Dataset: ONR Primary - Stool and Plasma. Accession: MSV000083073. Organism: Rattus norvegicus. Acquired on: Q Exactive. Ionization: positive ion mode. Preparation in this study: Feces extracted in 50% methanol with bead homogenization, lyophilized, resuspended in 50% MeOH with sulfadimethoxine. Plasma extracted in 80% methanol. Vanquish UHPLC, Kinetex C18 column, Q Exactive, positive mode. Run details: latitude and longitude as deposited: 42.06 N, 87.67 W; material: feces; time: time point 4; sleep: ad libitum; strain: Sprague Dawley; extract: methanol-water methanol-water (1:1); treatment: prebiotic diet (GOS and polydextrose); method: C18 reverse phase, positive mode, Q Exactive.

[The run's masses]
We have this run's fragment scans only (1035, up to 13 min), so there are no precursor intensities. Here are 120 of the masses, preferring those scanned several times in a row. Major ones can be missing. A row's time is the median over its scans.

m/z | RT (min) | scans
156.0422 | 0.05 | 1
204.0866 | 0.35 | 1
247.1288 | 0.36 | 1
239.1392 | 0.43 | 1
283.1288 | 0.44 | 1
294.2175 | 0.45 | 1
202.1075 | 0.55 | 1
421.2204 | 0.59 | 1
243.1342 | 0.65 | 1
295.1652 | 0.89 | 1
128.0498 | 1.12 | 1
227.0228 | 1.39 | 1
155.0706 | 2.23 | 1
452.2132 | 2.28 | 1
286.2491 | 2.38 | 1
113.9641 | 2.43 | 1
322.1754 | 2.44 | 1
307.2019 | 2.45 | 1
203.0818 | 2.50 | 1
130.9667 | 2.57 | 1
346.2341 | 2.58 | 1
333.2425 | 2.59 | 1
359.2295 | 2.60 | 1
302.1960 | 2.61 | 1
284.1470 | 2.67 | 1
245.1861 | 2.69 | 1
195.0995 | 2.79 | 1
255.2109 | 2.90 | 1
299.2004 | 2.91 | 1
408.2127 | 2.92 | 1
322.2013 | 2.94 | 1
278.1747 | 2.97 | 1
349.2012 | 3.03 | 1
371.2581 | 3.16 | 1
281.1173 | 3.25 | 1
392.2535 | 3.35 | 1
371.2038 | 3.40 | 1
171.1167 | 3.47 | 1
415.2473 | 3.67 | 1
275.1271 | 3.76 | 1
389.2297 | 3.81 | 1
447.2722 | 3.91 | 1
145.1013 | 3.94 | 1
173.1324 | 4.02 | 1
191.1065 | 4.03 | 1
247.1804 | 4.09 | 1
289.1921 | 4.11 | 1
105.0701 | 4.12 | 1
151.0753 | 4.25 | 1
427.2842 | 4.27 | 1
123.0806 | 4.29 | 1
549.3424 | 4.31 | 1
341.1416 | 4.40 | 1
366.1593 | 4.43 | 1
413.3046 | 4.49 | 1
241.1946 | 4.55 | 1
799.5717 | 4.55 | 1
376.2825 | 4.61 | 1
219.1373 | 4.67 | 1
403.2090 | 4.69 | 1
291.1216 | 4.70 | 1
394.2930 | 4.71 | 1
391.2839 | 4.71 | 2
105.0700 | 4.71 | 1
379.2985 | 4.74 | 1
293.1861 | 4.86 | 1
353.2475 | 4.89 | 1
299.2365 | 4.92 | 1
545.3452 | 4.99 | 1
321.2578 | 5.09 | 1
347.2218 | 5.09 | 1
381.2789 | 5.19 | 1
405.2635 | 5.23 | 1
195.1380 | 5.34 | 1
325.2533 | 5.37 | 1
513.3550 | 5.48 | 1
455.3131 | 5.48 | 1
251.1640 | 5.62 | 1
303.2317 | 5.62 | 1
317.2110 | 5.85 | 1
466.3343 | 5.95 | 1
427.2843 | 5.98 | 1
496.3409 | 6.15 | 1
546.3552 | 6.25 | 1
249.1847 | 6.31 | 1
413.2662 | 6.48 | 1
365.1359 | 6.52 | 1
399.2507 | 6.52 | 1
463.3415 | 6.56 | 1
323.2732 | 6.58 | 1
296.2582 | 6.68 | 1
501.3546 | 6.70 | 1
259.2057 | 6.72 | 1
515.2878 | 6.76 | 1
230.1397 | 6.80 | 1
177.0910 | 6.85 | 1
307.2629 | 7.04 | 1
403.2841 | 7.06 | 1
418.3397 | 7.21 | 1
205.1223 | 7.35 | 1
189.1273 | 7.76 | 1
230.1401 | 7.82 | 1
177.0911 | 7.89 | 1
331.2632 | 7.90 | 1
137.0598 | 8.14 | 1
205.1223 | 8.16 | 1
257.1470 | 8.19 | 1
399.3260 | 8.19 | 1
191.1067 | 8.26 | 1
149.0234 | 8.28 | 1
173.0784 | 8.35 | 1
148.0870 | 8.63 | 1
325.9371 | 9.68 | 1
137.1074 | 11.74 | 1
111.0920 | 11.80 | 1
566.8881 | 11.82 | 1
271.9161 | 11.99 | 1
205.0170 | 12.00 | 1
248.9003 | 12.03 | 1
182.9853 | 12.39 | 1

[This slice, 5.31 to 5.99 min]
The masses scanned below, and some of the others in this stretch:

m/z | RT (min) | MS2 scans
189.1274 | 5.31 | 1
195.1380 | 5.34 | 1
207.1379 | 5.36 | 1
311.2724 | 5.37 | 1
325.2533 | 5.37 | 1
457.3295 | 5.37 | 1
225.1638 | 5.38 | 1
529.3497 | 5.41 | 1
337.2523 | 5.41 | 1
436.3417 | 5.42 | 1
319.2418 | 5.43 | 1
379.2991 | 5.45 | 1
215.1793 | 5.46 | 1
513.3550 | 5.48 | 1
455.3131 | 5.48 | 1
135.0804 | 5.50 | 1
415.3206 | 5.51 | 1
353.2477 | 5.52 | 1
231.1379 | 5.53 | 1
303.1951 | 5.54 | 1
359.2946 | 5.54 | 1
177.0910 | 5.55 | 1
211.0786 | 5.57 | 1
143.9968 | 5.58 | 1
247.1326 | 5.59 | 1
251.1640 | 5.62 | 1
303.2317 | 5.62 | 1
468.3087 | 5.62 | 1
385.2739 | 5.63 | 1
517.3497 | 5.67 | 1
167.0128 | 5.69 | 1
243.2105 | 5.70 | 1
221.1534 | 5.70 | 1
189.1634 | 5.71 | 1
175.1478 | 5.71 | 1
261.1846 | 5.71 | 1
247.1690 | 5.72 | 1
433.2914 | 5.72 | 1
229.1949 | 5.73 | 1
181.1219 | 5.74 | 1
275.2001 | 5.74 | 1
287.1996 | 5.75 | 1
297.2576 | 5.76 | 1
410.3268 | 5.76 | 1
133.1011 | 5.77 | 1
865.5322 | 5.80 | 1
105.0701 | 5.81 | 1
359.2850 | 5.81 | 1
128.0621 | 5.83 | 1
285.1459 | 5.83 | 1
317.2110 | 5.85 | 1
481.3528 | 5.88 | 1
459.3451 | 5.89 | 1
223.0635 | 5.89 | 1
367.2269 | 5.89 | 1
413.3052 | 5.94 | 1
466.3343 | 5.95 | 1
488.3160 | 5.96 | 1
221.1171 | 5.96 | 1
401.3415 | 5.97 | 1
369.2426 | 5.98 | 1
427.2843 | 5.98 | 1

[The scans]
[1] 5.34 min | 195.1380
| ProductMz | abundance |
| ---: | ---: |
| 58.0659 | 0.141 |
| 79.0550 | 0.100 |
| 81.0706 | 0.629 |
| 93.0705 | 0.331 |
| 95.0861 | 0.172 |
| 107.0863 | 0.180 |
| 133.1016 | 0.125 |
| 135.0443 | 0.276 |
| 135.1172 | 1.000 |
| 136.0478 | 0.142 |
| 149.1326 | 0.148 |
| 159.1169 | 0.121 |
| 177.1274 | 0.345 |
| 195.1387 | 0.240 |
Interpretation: Likely formula C12H18O2 ([M+H]+, ion C12H19O2+).
Annotated peaks:
  m/z 195.1387 C12H19O2+ (precursor)
  m/z 177.1274 C12H17O+ (H2O lost)
  m/z 159.1169 C12H15+ (2 H2O lost)
  m/z 149.1326 C11H17+ (CH2O2 lost)
  m/z 135.1172 C10H15+ (C2H4O2 lost)
  m/z 133.1016 C10H13+ (C2H6O2 lost)
  m/z 107.0863 C8H11+ (C4H8O2 lost)
  m/z 95.0861 C7H11+
  m/z 93.0705 C7H9+
  m/z 81.0706 C6H9+
  m/z 79.0550 C6H7+

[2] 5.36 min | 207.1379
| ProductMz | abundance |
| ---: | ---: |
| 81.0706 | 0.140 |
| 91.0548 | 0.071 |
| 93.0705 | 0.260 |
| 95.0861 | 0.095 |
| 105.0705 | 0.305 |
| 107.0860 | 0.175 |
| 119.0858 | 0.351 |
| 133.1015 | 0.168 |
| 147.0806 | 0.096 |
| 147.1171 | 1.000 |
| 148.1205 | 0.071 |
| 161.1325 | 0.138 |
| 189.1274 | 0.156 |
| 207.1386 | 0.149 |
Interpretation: The ion is C13H19O2+.
Annotated peaks:
  m/z 207.1386 C13H19O2+ (precursor)
  m/z 189.1274 C13H17O+ (H2O lost)
  m/z 161.1325 C12H17+ (CH2O2 lost)
  m/z 147.1171 C11H15+ (C2H4O2 lost)
  m/z 147.0806 C10H11O+ (C3H8O lost)
  m/z 133.1015 C10H13+ (C3H6O2 lost)
  m/z 119.0858 C9H11+ (C4H8O2 lost)
  m/z 107.0860 C8H11+
  m/z 105.0705 C8H9+
  m/z 95.0861 C7H11+
  m/z 93.0705 C7H9+
  m/z 91.0548 C7H7+
  m/z 81.0706 C6H9+

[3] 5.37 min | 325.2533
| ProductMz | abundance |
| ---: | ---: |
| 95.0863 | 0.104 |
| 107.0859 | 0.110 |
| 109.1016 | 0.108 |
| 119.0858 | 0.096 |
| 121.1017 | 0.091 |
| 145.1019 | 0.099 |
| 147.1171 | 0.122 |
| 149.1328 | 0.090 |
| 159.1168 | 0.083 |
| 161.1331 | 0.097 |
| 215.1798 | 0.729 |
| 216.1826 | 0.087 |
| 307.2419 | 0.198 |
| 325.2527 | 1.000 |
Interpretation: The ion is C23H33O+.
Annotated peaks:
  m/z 325.2527 C23H33O+ (precursor)
  m/z 307.2419 C23H31+ (H2O lost)
  m/z 215.1798 C16H23+
  m/z 161.1331 C12H17+
  m/z 159.1168 C12H15+
  m/z 149.1328 C11H17+
  m/z 147.1171 C11H15+
  m/z 145.1019 C11H13+
  m/z 121.1017 C9H13+
  m/z 119.0858 C9H11+
  m/z 109.1016 C8H13+
  m/z 107.0859 C8H11+
  m/z 95.0863 C7H11+

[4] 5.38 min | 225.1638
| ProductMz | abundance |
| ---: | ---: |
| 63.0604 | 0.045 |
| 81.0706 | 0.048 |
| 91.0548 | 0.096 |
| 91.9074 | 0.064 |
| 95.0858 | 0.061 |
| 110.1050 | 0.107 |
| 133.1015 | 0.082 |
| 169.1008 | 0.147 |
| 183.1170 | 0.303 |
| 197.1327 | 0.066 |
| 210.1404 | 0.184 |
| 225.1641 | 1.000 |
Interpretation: The ion is C17H21+.
Annotated peaks:
  m/z 225.1641 C17H21+ (precursor)
  m/z 210.1404 C16H18+•
  m/z 197.1327 C15H17+ (C2H4 lost)
  m/z 183.1170 C14H15+ (C3H6 lost)
  m/z 169.1008 C13H13+ (C4H8 lost)
  m/z 133.1015 C10H13+ (C7H8 lost)
  m/z 95.0858 C7H11+
  m/z 91.0548 C7H7+
  m/z 81.0706 C6H9+

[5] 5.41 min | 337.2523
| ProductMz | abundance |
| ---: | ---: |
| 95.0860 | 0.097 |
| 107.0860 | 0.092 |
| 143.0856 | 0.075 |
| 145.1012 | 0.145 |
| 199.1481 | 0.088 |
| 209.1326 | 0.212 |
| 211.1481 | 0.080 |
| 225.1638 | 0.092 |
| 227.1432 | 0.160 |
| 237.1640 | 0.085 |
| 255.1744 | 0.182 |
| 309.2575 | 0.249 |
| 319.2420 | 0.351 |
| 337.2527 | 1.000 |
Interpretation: The ion is C24H33O+.
Annotated peaks:
  m/z 337.2527 C24H33O+ (precursor)
  m/z 319.2420 C24H31+ (H2O lost)
  m/z 309.2575 C23H33+ (CO lost)
  m/z 255.1744 C18H23O+ (C6H10 lost)
  m/z 237.1640 C18H21+
  m/z 227.1432 C16H19O+
  m/z 225.1638 C17H21+
  m/z 211.1481 C16H19+
  m/z 209.1326 C16H17+
  m/z 199.1481 C15H19+
  m/z 145.1012 C11H13+
  m/z 143.0856 C11H11+
  m/z 107.0860 C8H11+
  m/z 95.0860 C7H11+

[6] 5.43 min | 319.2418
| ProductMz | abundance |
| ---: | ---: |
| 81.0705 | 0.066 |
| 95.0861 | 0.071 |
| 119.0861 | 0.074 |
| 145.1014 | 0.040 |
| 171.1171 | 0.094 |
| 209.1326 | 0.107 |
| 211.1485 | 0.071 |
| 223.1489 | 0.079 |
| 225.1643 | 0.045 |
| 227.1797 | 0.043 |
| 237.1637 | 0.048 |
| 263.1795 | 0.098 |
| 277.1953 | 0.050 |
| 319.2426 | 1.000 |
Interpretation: The ion is C24H31+.
Annotated peaks:
  m/z 319.2426 C24H31+ (precursor)
  m/z 277.1953 C21H25+ (C3H6 lost)
  m/z 263.1795 C20H23+ (C4H8 lost)
  m/z 237.1637 C18H21+ (C6H10 lost)
  m/z 227.1797 C17H23+ (C7H8 lost)
  m/z 225.1643 C17H21+ (C7H10 lost)
  m/z 223.1489 C17H19+ (C7H12 lost)
  m/z 211.1485 C16H19+
  m/z 209.1326 C16H17+
  m/z 171.1171 C13H15+
  m/z 145.1014 C11H13+
  m/z 119.0861 C9H11+
  m/z 95.0861 C7H11+
  m/z 81.0705 C6H9+

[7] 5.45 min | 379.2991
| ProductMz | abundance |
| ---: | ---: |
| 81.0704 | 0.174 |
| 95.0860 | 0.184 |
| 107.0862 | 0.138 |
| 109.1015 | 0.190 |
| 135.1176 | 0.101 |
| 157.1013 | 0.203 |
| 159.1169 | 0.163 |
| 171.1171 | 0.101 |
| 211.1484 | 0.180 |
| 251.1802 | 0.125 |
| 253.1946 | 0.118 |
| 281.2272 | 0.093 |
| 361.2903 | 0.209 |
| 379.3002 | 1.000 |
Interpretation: Tentative composition C27H39O+.
Annotated peaks:
  m/z 379.3002 C27H39O+ (precursor)
  m/z 361.2903 C27H37+ (H2O lost)
  m/z 281.2272 C21H29+ (C6H10O lost)
  m/z 253.1946 C19H25+
  m/z 251.1802 C19H23+
  m/z 211.1484 C16H19+
  m/z 171.1171 C13H15+
  m/z 159.1169 C12H15+
  m/z 157.1013 C12H13+
  m/z 135.1176 C10H15+
  m/z 109.1015 C8H13+
  m/z 107.0862 C8H11+
  m/z 95.0860 C7H11+
  m/z 81.0704 C6H9+

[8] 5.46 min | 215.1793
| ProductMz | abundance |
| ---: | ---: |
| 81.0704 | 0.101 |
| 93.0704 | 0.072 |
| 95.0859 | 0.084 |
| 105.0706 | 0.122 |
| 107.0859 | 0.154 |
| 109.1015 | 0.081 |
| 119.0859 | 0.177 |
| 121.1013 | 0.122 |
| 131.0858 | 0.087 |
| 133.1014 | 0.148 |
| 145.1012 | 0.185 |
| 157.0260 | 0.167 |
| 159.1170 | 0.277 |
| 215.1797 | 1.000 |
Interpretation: The ion is C16H23+.
Annotated peaks:
  m/z 215.1797 C16H23+ (precursor)
  m/z 159.1170 C12H15+ (C4H8 lost)
  m/z 145.1012 C11H13+ (C5H10 lost)
  m/z 133.1014 C10H13+ (C6H10 lost)
  m/z 131.0858 C10H11+ (C6H12 lost)
  m/z 121.1013 C9H13+ (C7H10 lost)
  m/z 119.0859 C9H11+ (C7H12 lost)
  m/z 109.1015 C8H13+
  m/z 107.0859 C8H11+
  m/z 105.0706 C8H9+
  m/z 95.0859 C7H11+
  m/z 93.0704 C7H9+
  m/z 81.0704 C6H9+

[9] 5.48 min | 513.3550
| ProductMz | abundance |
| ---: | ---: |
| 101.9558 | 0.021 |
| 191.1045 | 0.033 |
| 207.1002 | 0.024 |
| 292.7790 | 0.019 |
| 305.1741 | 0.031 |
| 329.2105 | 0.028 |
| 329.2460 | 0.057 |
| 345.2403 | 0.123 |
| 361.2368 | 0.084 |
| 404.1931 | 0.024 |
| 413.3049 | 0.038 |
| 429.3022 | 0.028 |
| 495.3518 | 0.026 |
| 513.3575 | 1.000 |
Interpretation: Likely formula C30H50O5 ([M+Na]+, ion C30H50NaO5+).
Annotated peaks:
  m/z 513.3575 C30H50NaO5+ (precursor)
  m/z 429.3022 C27H41O4+
  m/z 345.2403 C20H34NaO3+
  m/z 329.2460 C20H34NaO2+
  m/z 207.1002 C10H16NaO3+
  m/z 191.1045 C10H16NaO2+

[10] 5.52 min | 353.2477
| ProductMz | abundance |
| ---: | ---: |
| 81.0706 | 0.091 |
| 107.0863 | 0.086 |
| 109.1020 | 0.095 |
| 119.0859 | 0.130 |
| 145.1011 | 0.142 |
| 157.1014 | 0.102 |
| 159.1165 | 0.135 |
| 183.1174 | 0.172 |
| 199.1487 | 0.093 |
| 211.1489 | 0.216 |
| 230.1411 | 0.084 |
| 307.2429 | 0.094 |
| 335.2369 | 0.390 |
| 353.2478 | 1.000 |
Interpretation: The ion is C24H33O2+.
Annotated peaks:
  m/z 353.2478 C24H33O2+ (precursor)
  m/z 335.2369 C24H31O+ (H2O lost)
  m/z 307.2429 C23H31+ (CH2O2 lost)
  m/z 211.1489 C16H19+
  m/z 199.1487 C15H19+
  m/z 183.1174 C14H15+
  m/z 159.1165 C12H15+
  m/z 157.1014 C12H13+
  m/z 145.1011 C11H13+
  m/z 119.0859 C9H11+
  m/z 109.1020 C8H13+
  m/z 107.0863 C8H11+
  m/z 81.0706 C6H9+

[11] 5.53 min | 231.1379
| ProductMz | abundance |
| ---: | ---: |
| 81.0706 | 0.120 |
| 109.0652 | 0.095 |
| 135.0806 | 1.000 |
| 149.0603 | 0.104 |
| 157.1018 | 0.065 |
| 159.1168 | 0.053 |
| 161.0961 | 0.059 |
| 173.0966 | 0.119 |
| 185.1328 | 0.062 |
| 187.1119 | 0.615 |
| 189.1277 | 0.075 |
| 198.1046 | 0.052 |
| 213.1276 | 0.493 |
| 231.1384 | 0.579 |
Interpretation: The ion is C15H19O2+.
Annotated peaks:
  m/z 231.1384 C15H19O2+ (precursor)
  m/z 213.1276 C15H17O+ (H2O lost)
  m/z 189.1277 C13H17O+ (C2H2O lost)
  m/z 187.1119 C13H15O+ (C2H4O lost)
  m/z 185.1328 C14H17+ (CH2O2 lost)
  m/z 173.0966 C12H13O+ (C3H6O lost)
  m/z 161.0961 C11H13O+ (C4H6O lost)
  m/z 159.1168 C12H15+ (C3H4O2 lost)
  m/z 157.1018 C12H13+ (C3H6O2 lost)
  m/z 149.0603 C9H9O2+ (C6H10 lost)
  m/z 135.0806 C9H11O+ (C6H8O lost)
  m/z 109.0652 C7H9O+
  m/z 81.0706 C6H9+

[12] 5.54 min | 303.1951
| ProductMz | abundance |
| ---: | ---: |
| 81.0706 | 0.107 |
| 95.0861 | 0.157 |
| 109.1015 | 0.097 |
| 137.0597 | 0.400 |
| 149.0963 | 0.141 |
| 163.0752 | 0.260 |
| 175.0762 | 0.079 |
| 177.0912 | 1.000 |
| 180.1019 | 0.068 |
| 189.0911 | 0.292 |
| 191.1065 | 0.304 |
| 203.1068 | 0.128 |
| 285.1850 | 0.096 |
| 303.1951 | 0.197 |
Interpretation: The ion is C19H27O3+.
Annotated peaks:
  m/z 303.1951 C19H27O3+ (precursor)
  m/z 285.1850 C19H25O2+ (H2O lost)
  m/z 203.1068 C13H15O2+
  m/z 191.1065 C12H15O2+
  m/z 189.0911 C12H13O2+
  m/z 177.0912 C11H13O2+
  m/z 175.0762 C11H11O2+
  m/z 163.0752 C10H11O2+
  m/z 149.0963 C10H13O+
  m/z 137.0597 C8H9O2+
  m/z 109.1015 C8H13+
  m/z 95.0861 C7H11+
  m/z 81.0706 C6H9+

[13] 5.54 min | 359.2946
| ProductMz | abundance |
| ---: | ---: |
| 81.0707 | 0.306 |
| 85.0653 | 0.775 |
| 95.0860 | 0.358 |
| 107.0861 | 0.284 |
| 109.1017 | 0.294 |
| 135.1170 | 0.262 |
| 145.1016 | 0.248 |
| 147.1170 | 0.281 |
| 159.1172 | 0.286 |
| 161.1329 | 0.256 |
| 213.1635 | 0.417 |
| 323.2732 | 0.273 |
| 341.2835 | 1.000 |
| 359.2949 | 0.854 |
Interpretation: The ion is C24H39O2+.
Structure candidates, most likely first:
  17% CC(CCCO)C1CCC2=C3CCC4CC(O)CCC4(C)C3CC(O)C21C as [M+H-H2O]+
  7% 5beta-Cholane-3alpha,7alpha,12alpha,24-tetrol, CC(CCCO)C1CCC2C3C(O)CC4CC(O)CCC4(C)C3CC(O)C12C as [M+H-2H2O]+
  76% none of these
Annotated peaks:
  m/z 359.2949 C24H39O2+ (precursor)
  m/z 341.2835 C24H37O+ (H2O lost)
  m/z 323.2732 C24H35+ (2 H2O lost)
  m/z 213.1635 C16H21+
  m/z 161.1329 C12H17+
  m/z 159.1172 C12H15+
  m/z 147.1170 C11H15+
  m/z 145.1016 C11H13+
  m/z 135.1170 C10H15+
  m/z 109.1017 C8H13+
  m/z 107.0861 C8H11+
  m/z 95.0860 C7H11+
  m/z 85.0653 C5H9O+
  m/z 81.0707 C6H9+

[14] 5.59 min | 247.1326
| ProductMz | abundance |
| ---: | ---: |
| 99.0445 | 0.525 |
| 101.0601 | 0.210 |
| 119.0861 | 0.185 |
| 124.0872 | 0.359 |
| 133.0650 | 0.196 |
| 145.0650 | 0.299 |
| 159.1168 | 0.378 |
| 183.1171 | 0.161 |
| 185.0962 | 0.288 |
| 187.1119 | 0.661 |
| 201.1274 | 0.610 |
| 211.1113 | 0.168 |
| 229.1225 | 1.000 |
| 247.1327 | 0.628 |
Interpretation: The ion is C15H19O3+.
Annotated peaks:
  m/z 247.1327 C15H19O3+ (precursor)
  m/z 229.1225 C15H17O2+ (H2O lost)
  m/z 201.1274 C14H17O+ (CH2O2 lost)
  m/z 187.1119 C13H15O+ (C2H4O2 lost)
  m/z 185.0962 C13H13O+ (C2H6O2 lost)
  m/z 183.1171 C14H15+ (CH2O2 + H2O lost)
  m/z 159.1168 C12H15+ (C3H4O3 lost)
  m/z 145.0650 C10H9O+
  m/z 133.0650 C9H9O+
  m/z 119.0861 C9H11+
  m/z 101.0601 C5H9O2+
  m/z 99.0445 C5H7O2+

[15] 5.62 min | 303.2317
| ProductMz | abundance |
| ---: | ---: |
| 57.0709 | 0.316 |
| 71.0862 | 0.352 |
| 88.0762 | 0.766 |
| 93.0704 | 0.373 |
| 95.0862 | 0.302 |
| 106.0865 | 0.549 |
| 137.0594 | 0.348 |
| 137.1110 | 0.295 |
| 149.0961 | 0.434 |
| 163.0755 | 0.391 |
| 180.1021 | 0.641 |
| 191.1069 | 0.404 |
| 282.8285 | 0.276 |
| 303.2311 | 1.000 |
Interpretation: Tentative composition C20H31O2+.
Annotated peaks:
  m/z 303.2311 C20H31O2+ (precursor)
  m/z 191.1069 C12H15O2+
  m/z 163.0755 C10H11O2+
  m/z 149.0961 C10H13O+
  m/z 137.0594 C8H9O2+
  m/z 95.0862 C7H11+
  m/z 93.0704 C7H9+
  m/z 71.0862 C5H11+
  m/z 57.0709 C4H9+

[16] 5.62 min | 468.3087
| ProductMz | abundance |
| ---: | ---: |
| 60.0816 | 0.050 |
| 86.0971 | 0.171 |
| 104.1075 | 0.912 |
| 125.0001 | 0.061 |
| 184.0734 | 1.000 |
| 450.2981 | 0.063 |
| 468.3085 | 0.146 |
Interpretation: Lipid: LPC 14:0 (C22H46NO7P, [M+H]+).
Annotated peaks:
  m/z 468.3085 C22H47NO7P+ (precursor)
  m/z 450.2981 C22H45NO6P+ (H2O lost)
  m/z 184.0734 C5H15NO4P+
  m/z 125.0001 C2H6O4P+
  m/z 104.1075 C5H14NO+
  m/z 86.0971 C5H12N+
  m/z 60.0816 C3H10N+

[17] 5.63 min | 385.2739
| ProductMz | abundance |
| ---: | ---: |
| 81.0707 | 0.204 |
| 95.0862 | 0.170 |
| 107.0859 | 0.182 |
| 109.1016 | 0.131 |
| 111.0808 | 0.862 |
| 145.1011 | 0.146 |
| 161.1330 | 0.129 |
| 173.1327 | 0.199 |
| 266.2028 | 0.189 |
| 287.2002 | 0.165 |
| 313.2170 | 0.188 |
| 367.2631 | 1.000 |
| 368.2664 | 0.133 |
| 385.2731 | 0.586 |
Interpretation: The ion is C25H37O3+. Class: Steroids and steroid derivatives.
Annotated peaks:
  m/z 385.2731 C25H37O3+ (precursor)
  m/z 367.2631 C25H35O2+ (H2O lost)
  m/z 313.2170 C21H29O2+ (C4H8O lost)
  m/z 287.2002 C19H27O2+ (C6H10O lost)
  m/z 266.2028 C20H26+•
  m/z 173.1327 C13H17+
  m/z 161.1330 C12H17+
  m/z 145.1011 C11H13+
  m/z 111.0808 C7H11O+
  m/z 109.1016 C8H13+
  m/z 107.0859 C8H11+
  m/z 95.0862 C7H11+
  m/z 81.0707 C6H9+

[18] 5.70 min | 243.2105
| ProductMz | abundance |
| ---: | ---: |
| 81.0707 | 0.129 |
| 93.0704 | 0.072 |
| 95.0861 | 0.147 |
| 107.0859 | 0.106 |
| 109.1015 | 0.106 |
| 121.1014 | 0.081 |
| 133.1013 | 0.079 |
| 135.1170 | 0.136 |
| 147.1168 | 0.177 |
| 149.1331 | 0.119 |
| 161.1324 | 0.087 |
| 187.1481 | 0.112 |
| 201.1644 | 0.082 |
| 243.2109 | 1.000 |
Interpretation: The ion is C18H27+.
Annotated peaks:
  m/z 243.2109 C18H27+ (precursor)
  m/z 201.1644 C15H21+ (C3H6 lost)
  m/z 187.1481 C14H19+ (C4H8 lost)
  m/z 161.1324 C12H17+ (C6H10 lost)
  m/z 149.1331 C11H17+ (C7H10 lost)
  m/z 147.1168 C11H15+ (C7H12 lost)
  m/z 135.1170 C10H15+
  m/z 133.1013 C10H13+
  m/z 121.1014 C9H13+
  m/z 109.1015 C8H13+
  m/z 107.0859 C8H11+
  m/z 95.0861 C7H11+
  m/z 93.0704 C7H9+
  m/z 81.0707 C6H9+

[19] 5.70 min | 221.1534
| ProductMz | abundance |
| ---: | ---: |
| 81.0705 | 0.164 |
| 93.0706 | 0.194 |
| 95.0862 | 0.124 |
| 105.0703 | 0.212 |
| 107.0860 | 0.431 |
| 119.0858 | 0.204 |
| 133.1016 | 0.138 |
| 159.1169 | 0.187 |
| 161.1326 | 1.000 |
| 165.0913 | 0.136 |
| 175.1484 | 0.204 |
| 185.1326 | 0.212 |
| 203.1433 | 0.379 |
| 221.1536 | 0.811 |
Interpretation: The ion is C14H21O2+.
Annotated peaks:
  m/z 221.1536 C14H21O2+ (precursor)
  m/z 203.1433 C14H19O+ (H2O lost)
  m/z 185.1326 C14H17+ (2 H2O lost)
  m/z 175.1484 C13H19+ (CH2O2 lost)
  m/z 165.0913 C10H13O2+ (C4H8 lost)
  m/z 161.1326 C12H17+ (C2H4O2 lost)
  m/z 159.1169 C12H15+ (C2H6O2 lost)
  m/z 133.1016 C10H13+ (C4H8O2 lost)
  m/z 119.0858 C9H11+
  m/z 107.0860 C8H11+
  m/z 105.0703 C8H9+
  m/z 95.0862 C7H11+
  m/z 93.0706 C7H9+
  m/z 81.0705 C6H9+

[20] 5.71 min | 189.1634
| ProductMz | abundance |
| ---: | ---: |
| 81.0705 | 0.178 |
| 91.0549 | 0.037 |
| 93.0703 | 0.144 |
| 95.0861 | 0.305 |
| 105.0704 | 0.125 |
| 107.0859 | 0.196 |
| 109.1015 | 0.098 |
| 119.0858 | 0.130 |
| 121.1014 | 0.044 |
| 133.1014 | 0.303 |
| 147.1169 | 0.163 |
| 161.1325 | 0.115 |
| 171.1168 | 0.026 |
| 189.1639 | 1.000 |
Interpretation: The ion is C14H21+.
Annotated peaks:
  m/z 189.1639 C14H21+ (precursor)
  m/z 161.1325 C12H17+ (C2H4 lost)
  m/z 147.1169 C11H15+ (C3H6 lost)
  m/z 133.1014 C10H13+ (C4H8 lost)
  m/z 121.1014 C9H13+ (C5H8 lost)
  m/z 119.0858 C9H11+ (C5H10 lost)
  m/z 109.1015 C8H13+ (C6H8 lost)
  m/z 107.0859 C8H11+ (C6H10 lost)
  m/z 105.0704 C8H9+ (C6H12 lost)
  m/z 95.0861 C7H11+ (C7H10 lost)
  m/z 93.0703 C7H9+ (C7H12 lost)
  m/z 91.0549 C7H7+ (C7H14 lost)
  m/z 81.0705 C6H9+

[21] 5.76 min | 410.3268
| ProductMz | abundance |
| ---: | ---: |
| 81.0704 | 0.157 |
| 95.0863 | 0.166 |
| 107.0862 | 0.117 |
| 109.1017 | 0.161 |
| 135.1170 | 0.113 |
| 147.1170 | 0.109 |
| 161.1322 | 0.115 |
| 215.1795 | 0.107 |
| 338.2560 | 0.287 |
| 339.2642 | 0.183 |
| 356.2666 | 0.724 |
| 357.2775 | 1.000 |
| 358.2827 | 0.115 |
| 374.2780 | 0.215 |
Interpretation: The ion is C24H44NO4+.

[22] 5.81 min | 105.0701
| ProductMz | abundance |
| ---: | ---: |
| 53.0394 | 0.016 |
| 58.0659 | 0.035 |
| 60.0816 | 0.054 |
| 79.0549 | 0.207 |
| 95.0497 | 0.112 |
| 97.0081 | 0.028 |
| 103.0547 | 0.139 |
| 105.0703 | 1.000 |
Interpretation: The ion is C8H9+.

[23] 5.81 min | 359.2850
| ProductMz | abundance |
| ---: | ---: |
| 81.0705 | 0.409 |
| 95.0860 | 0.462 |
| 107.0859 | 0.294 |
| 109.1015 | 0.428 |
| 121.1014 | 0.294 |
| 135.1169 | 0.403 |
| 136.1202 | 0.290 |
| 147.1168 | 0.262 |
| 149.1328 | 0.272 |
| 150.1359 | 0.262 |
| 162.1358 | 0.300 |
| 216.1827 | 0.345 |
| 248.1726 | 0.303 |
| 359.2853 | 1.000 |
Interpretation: Low-mass fragments fit 149.1328 C11H17+, 147.1168 C11H15+, 135.1169 C10H15+, 121.1014 C9H13+, 109.1015 C8H13+, 107.0859 C8H11+, 95.0860 C7H11+, 81.0705 C6H9+. Formula: undetermined. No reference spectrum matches.

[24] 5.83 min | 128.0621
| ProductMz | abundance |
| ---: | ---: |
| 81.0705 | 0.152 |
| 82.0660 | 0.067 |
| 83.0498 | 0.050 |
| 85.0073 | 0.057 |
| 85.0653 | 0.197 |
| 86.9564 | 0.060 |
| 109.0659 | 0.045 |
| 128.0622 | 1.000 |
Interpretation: Formula: undetermined. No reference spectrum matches.

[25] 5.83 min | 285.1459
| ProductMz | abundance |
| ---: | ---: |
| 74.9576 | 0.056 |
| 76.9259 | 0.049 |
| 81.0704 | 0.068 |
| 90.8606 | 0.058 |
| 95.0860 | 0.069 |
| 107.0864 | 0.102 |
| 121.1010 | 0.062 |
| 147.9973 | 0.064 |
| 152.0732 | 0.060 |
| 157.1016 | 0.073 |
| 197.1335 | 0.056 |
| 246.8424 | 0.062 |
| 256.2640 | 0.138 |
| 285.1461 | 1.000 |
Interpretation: Tentative composition C16H22NaO3+. This scan alone may not settle the call.

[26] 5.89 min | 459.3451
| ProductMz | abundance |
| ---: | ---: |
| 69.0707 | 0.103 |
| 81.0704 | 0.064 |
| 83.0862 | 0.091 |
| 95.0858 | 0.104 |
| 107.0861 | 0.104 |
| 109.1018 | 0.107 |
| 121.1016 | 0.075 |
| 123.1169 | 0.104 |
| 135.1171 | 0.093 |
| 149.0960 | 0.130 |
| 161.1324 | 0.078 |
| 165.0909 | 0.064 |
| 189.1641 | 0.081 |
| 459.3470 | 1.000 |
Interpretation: Tentative composition C29H47O4+. This scan alone may not settle the call.
Annotated peaks:
  m/z 459.3470 C29H47O4+ (precursor)
  m/z 189.1641 C14H21+
  m/z 165.0909 C10H13O2+
  m/z 161.1324 C12H17+
  m/z 149.0960 C10H13O+
  m/z 135.1171 C10H15+
  m/z 123.1169 C9H15+
  m/z 121.1016 C9H13+
  m/z 109.1018 C8H13+
  m/z 107.0861 C8H11+
  m/z 95.0858 C7H11+
  m/z 83.0862 C6H11+
  m/z 81.0704 C6H9+
  m/z 69.0707 C5H9+

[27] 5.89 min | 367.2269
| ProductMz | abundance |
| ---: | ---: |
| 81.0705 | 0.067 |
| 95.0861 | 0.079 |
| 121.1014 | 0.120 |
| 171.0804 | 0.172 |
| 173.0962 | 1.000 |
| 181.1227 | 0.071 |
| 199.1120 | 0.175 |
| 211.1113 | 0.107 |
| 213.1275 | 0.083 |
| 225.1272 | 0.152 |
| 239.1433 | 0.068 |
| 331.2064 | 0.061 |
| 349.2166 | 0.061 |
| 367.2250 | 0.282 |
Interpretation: The ion is C24H31O3+. Class: Steroids and steroid derivatives.
Annotated peaks:
  m/z 367.2250 C24H31O3+ (precursor)
  m/z 349.2166 C24H29O2+ (H2O lost)
  m/z 331.2064 C24H27O+ (2 H2O lost)
  m/z 239.1433 C17H19O+
  m/z 225.1272 C16H17O+
  m/z 213.1275 C15H17O+
  m/z 211.1113 C15H15O+
  m/z 199.1120 C14H15O+
  m/z 181.1227 C11H17O2+
  m/z 173.0962 C12H13O+
  m/z 171.0804 C12H11O+
  m/z 121.1014 C9H13+
  m/z 95.0861 C7H11+
  m/z 81.0705 C6H9+

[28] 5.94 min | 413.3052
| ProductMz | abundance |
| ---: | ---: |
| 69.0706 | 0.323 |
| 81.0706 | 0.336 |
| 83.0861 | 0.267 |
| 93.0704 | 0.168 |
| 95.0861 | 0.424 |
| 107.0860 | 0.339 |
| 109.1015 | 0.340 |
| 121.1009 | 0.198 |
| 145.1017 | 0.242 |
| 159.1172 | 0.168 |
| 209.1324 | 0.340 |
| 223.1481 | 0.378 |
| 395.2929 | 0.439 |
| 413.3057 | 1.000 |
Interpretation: The ion is C27H41O3+. May be an in-source fragment.
Annotated peaks:
  m/z 413.3057 C27H41O3+ (precursor)
  m/z 223.1481 C17H19+
  m/z 209.1324 C16H17+
  m/z 159.1172 C12H15+
  m/z 145.1017 C11H13+
  m/z 121.1009 C9H13+
  m/z 109.1015 C8H13+
  m/z 107.0860 C8H11+
  m/z 95.0861 C7H11+
  m/z 93.0704 C7H9+
  m/z 83.0861 C6H11+
  m/z 81.0706 C6H9+
  m/z 69.0706 C5H9+

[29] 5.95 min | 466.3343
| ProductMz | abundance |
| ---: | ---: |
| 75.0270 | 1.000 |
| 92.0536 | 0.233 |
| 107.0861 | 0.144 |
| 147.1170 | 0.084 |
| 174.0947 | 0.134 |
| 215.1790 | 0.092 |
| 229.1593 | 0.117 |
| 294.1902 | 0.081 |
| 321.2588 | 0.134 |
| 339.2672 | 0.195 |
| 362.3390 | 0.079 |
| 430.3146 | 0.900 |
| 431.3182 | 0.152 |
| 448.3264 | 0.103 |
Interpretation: [M+H]+ of C27H47NO3S; a weak lead is CSCCNC(=O)CCC(C)C1CCC2C3CCC4CC(O)CCC4(C)C3CC(O)C12C or something close to it. Class: Steroids and steroid derivatives.
Structure candidates for C27H47NO3S [M+H]+, most likely first:
  25% CSCCNC(=O)CCC(C)C1CCC2C3CCC4CC(O)CCC4(C)C3CC(O)C12C
  19% CSCCNC(=O)CCC(C)C1CCC2C3C(O)CC4CC(O)CCC4(C)C3CCC12C
  56% none of these
Annotated peaks:
  m/z 448.3264 C27H46NO2S+ (H2O lost)
  m/z 430.3146 C27H44NOS+ (2 H2O lost)
  m/z 321.2588 C24H33+
  m/z 294.1902 C17H28NOS+
  m/z 229.1593 C16H21O+
  m/z 215.1790 C16H23+
  m/z 174.0947 C8H16NOS+
  m/z 147.1170 C11H15+
  m/z 107.0861 C8H11+
  m/z 92.0536 C3H10NS+
  m/z 75.0270 C3H7S+

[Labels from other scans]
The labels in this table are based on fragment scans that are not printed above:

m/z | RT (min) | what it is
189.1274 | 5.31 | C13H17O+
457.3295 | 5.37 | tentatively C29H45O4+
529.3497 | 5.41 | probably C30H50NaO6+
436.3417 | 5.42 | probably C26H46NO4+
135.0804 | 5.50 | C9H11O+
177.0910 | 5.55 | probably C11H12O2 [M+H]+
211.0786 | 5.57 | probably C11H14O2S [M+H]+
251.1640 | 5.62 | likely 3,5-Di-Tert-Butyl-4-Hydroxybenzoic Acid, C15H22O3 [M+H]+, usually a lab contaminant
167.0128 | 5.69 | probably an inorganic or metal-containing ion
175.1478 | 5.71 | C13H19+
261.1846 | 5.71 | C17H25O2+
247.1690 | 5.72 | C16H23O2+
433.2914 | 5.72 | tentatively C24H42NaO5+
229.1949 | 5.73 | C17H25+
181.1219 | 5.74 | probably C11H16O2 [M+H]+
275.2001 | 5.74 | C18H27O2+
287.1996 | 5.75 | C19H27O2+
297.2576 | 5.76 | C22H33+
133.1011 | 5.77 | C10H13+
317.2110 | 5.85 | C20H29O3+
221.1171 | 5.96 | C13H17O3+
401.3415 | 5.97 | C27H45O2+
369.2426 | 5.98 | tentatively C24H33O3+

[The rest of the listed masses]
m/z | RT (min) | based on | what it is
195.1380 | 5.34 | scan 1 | probably C12H18O2 [M+H]+
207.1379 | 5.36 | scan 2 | C13H19O2+
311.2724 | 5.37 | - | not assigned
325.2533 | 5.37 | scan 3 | C23H33O+
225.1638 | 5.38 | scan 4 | C17H21+
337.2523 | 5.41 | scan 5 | C24H33O+
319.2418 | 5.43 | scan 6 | C24H31+
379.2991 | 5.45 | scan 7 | tentatively C27H39O+
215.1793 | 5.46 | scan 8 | C16H23+
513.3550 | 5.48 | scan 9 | probably C30H50O5 [M+Na]+
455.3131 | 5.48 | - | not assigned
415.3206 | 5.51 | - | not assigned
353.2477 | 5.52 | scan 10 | C24H33O2+
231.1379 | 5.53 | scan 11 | C15H19O2+
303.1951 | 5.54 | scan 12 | C19H27O3+
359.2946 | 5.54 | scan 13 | C24H39O2+
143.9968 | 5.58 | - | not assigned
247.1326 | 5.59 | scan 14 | C15H19O3+
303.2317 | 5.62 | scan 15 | tentatively C20H31O2+
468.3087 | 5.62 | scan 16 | LPC 14:0, C22H46NO7P [M+H]+
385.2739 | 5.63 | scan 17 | C25H37O3+
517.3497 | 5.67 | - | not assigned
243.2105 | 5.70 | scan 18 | C18H27+
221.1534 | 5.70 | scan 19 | C14H21O2+
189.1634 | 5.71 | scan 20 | C14H21+
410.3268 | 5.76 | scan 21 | probably C24H44NO4+
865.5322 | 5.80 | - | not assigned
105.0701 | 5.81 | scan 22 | probably C8H9+
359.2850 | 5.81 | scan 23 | not assigned
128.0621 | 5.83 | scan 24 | not assigned
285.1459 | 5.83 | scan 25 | tentatively C16H22NaO3+
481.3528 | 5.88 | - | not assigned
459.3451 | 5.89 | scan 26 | tentatively C29H47O4+
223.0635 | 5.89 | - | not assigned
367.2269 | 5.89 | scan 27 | C24H31O3+
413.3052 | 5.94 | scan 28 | C27H41O3+
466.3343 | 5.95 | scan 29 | tentatively CSCCNC(=O)CCC(C)C1CCC2C3CCC4CC(O)CCC4(C)C3CC(O)C12C or an isomer, C27H47NO3S [M+H]+
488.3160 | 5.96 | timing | probably [M+Na]+ of the molecule that gives 466.3343 (C27H47NO3S)
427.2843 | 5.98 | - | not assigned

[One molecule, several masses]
- At 5.95 min, 2 masses probably come from one molecule, tentatively CSCCNC(=O)CCC(C)C1CCC2C3CCC4CC(O)CCC4(C)C3CC(O)C12C or an isomer (C27H47NO3S): 466.3343 [M+H]+ and 488.3160 [M+Na]+.